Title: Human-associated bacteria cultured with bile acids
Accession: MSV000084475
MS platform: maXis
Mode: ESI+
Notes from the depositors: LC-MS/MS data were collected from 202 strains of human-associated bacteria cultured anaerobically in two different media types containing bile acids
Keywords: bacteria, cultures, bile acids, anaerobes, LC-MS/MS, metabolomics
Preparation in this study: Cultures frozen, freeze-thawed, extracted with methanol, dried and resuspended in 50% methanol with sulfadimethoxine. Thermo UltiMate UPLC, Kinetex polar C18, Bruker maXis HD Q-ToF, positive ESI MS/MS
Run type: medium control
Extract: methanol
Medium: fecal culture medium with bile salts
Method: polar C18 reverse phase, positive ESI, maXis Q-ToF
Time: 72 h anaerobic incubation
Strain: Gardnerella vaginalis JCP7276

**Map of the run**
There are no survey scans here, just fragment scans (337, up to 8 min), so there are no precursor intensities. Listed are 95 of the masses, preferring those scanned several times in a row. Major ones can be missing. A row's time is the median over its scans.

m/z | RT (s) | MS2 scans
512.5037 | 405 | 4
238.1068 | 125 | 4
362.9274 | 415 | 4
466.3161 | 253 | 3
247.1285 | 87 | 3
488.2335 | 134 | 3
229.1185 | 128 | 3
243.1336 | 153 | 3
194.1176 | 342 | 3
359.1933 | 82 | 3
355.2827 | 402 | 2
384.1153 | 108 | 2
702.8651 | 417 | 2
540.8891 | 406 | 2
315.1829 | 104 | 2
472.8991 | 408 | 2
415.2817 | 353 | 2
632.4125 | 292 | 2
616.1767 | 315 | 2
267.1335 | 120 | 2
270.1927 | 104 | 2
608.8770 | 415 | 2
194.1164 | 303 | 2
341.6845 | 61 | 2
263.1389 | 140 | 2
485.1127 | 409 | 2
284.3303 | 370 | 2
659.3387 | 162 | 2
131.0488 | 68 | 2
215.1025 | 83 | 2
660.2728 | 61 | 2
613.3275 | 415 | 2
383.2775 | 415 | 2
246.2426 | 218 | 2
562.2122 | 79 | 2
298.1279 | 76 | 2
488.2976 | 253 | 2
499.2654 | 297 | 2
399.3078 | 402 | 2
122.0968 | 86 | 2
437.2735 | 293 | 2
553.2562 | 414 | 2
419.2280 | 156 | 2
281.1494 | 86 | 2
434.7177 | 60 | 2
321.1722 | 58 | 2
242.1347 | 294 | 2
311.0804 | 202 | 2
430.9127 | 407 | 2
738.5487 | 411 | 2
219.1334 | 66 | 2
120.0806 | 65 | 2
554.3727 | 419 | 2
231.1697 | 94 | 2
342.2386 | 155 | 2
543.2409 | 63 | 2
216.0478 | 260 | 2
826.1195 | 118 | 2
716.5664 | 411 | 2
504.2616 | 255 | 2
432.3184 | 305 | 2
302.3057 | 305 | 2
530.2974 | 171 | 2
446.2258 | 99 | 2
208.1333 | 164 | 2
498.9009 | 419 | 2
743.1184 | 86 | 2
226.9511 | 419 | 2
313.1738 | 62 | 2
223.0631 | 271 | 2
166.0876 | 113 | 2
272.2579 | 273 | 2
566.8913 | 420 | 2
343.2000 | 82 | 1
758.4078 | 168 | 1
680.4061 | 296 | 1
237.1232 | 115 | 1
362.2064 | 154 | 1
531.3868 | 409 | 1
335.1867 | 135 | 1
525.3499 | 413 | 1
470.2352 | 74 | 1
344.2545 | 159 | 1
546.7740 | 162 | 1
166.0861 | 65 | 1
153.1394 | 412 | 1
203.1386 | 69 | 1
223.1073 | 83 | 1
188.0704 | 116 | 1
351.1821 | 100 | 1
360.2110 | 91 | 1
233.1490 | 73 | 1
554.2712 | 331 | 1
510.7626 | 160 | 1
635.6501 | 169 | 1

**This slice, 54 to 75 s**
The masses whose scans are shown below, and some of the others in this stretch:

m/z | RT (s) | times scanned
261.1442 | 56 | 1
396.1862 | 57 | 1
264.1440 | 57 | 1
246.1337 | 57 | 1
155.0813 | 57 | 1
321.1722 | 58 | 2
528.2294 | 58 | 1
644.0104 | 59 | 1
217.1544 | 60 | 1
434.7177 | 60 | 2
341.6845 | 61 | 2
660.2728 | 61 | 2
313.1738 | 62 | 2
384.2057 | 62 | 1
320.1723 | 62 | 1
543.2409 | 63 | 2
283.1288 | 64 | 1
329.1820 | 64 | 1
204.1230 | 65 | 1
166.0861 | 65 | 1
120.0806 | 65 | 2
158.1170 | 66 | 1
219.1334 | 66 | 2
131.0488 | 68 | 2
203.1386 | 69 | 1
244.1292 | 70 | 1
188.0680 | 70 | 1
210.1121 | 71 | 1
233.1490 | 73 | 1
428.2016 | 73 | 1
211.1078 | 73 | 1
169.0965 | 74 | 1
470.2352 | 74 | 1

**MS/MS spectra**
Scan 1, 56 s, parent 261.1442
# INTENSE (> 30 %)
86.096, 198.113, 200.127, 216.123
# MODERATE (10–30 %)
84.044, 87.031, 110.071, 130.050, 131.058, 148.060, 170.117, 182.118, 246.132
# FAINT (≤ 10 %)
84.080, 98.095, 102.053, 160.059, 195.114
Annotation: Precursor loses CH3NO to 216.123. C11H21N2O5+; most likely C11H20N2O5 as [M+H]+. No structure assigned. Estimated probability 0.75. Likely class: Carboxylic acids and derivatives.

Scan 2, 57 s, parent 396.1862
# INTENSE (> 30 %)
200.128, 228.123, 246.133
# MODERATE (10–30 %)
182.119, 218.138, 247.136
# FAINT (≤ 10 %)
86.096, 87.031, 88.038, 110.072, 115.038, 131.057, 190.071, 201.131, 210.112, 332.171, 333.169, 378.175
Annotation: C16H30NO10+; most likely C16H29NO10 as [M+H]+. No structure assigned. Estimated probability 0.81.

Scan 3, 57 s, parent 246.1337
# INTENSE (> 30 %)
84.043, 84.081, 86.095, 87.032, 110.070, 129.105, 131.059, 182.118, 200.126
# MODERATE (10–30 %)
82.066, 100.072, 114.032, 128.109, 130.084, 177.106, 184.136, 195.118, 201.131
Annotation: Precursor loses CH2O2 + H2O to 182.118, C6H10O5 to 84.081. Ion formula probably C11H20NO5+.

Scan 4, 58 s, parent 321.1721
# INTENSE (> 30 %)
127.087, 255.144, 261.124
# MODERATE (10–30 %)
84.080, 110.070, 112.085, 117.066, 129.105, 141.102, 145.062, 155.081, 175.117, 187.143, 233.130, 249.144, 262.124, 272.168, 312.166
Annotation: Low-mass fragments fit 127.087 C6H11N2O+, 117.066 C4H9N2O2+, 110.070 C5H8N3+, 84.080 C5H10N+. No confident formula. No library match.

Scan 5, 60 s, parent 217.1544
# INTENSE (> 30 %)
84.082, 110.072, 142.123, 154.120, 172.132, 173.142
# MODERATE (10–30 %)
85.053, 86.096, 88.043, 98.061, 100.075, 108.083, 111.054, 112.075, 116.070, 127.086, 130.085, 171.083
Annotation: Precursor loses CH3NO to 172.132, C2H5NO2 to 142.123. Ion formula probably C10H21N2O3+. A better scan would help confirm this.

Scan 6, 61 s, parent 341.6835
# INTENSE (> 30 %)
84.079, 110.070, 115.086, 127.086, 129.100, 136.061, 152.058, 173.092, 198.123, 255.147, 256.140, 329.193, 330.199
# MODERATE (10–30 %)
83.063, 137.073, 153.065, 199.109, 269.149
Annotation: Low-mass fragments fit 115.086 C5H11N2O+, 110.070 C5H8N3+. No confident formula. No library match.

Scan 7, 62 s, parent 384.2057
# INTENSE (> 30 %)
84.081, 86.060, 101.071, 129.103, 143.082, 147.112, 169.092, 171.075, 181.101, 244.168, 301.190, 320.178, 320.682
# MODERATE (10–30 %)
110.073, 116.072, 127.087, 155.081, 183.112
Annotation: Low-mass fragments fit 147.112 C6H15N2O2+, 127.087 C6H11N2O+, 101.071 C4H9N2O+, 86.060 C4H8NO+, 84.081 C5H10N+. No confident formula. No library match.

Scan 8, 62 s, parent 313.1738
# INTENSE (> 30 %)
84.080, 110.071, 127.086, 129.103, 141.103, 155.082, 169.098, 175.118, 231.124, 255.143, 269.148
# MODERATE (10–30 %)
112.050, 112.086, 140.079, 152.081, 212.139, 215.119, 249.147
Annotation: Low-mass fragments fit 152.081 C7H10N3O+, 141.103 C7H13N2O+, 112.086 C5H10N3+, 112.050 C4H6N3O+, 84.080 C5H10N+. No confident formula. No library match.

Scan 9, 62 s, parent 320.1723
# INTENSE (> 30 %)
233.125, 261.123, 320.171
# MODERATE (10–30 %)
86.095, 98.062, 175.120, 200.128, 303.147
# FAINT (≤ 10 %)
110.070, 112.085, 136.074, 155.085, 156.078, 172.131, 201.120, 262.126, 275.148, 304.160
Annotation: Precursor loses NH3 to 303.147. Ion formula probably C15H22N5O3+. Estimated probability 0.59.
Candidates for C15H21N5O3 [M+H]+, with the chance of each:
- N=C(N)NCCCC1NC(=O)C(Cc2ccc(O)cc2)NC1=O: 0.36
- something else: 0.64

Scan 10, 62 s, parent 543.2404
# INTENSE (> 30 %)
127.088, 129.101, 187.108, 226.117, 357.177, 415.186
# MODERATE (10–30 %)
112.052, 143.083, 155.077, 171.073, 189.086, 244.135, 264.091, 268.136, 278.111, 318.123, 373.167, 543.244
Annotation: C22H35N6O10+; most likely C22H34N6O10 as [M+H]+. No structure assigned. A better scan would help confirm this. Estimated probability 0.86.

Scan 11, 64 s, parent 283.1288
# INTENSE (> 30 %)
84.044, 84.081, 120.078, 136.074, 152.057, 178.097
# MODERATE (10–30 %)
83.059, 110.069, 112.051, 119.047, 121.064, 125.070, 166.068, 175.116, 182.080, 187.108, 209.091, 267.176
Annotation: Ion formula C13H19N2O5+; adduct and structure open. A better scan would help confirm this.

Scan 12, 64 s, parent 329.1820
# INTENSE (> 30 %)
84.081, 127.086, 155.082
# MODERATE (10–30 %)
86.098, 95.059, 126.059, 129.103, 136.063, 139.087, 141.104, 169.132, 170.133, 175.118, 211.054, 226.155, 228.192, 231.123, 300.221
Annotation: Fragment formulas: 155.082 C7H11N2O2+, 127.086 C6H11N2O+, 84.081 C5H10N+. Ion formula probably C14H25N4O5+. Estimated probability 0.80.

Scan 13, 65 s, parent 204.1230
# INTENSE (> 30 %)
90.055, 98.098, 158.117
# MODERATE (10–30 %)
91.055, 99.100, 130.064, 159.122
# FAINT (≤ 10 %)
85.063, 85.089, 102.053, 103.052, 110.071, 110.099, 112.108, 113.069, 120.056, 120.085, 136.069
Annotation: Precursor loses CH2O2 to 158.117. Fragment formulas: 158.117 C8H16NO2+, 91.055 C7H7+, 90.055 C3H8NO2+. Ion formula C9H18NO4+; adduct and structure open.

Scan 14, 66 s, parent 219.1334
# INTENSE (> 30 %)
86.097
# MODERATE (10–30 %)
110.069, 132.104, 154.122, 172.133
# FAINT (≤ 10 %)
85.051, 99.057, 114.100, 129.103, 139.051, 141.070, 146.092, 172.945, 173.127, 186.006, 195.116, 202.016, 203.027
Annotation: C9H19N2O4+; most likely C9H18N2O4 as [M+H]+. No structure assigned. Estimated probability 0.79. Likely class: Carboxylic acids and derivatives.

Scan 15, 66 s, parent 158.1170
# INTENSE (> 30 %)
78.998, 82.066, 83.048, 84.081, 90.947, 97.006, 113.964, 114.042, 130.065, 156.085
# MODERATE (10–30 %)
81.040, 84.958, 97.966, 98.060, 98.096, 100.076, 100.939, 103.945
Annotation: Precursor loses C2H4O2 to 98.096. Fragments: 100.076 C5H10NO+, 98.096 C6H12N+, 98.060 C5H8NO+, 84.081 C5H10N+, 82.066 C5H8N+. Ion formula probably C8H16NO2+. Much of the strong signal is not assigned to this ion.

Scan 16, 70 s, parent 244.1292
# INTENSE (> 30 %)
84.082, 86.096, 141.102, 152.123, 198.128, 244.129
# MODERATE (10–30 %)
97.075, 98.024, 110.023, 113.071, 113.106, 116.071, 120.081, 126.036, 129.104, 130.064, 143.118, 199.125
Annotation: C10H18N3O4+; most likely C10H17N3O4 as [M+H]+. No structure assigned.

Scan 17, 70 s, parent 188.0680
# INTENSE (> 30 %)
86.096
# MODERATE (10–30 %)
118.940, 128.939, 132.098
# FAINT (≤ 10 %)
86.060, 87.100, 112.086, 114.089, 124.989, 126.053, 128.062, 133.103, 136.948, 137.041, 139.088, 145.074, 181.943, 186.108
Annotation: Low-mass fragments fit 112.086 C5H10N3+, 86.060 C4H8NO+. No confident formula. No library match.

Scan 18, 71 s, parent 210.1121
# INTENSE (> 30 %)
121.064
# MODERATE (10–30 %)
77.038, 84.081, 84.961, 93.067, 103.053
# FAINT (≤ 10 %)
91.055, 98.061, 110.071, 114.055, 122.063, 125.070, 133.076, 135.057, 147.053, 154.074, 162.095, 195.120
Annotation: Ion formula C11H16NO3+; adduct and structure open. A better scan would help confirm this. Estimated probability 0.95.

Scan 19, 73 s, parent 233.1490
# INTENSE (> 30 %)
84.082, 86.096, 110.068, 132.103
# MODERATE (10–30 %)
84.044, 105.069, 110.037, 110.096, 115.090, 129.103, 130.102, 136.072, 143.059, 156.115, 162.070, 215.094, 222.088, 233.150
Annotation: Ion formula C10H21N2O4+; adduct and structure open. A better scan would help confirm this.

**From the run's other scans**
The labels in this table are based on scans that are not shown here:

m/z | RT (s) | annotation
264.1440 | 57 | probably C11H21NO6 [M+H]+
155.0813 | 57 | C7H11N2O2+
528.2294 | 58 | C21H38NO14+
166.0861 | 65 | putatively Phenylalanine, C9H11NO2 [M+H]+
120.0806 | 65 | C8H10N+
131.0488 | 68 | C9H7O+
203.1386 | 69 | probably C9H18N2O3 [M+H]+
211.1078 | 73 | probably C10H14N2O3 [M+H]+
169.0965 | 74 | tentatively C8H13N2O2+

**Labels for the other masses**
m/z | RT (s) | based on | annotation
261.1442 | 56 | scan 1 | probably C11H20N2O5 [M+H]+
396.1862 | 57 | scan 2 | probably C16H29NO10 [M+H]+
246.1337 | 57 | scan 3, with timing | probably [M+H-H2O]+ of the molecule that gives 264.1440 (C11H21NO6)
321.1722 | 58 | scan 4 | no label
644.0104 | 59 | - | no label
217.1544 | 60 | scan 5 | tentatively C10H21N2O3+
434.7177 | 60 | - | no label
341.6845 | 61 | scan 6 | no label
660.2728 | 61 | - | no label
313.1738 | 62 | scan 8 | no label
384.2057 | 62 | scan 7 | no label
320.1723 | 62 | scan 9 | tentatively C15H22N5O3+
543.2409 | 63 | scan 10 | probably C22H34N6O10 [M+H]+
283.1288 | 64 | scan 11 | probably C13H19N2O5+
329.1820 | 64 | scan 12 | tentatively C14H25N4O5+
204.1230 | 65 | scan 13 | probably C9H18NO4+
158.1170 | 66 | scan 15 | tentatively C8H16NO2+ (the spectrum may be mixed)
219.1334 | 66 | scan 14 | probably C9H18N2O4 [M+H]+
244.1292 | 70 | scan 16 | probably C10H17N3O4 [M+H]+
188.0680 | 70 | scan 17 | no label
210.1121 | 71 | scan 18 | probably C11H16NO3+
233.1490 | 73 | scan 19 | probably C10H21N2O4+
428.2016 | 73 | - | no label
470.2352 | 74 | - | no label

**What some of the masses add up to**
- At 57 s, 2 masses probably come from one molecule, C11H21NO6: 264.1440 [M+H]+ and 246.1337 [M+H-H2O]+.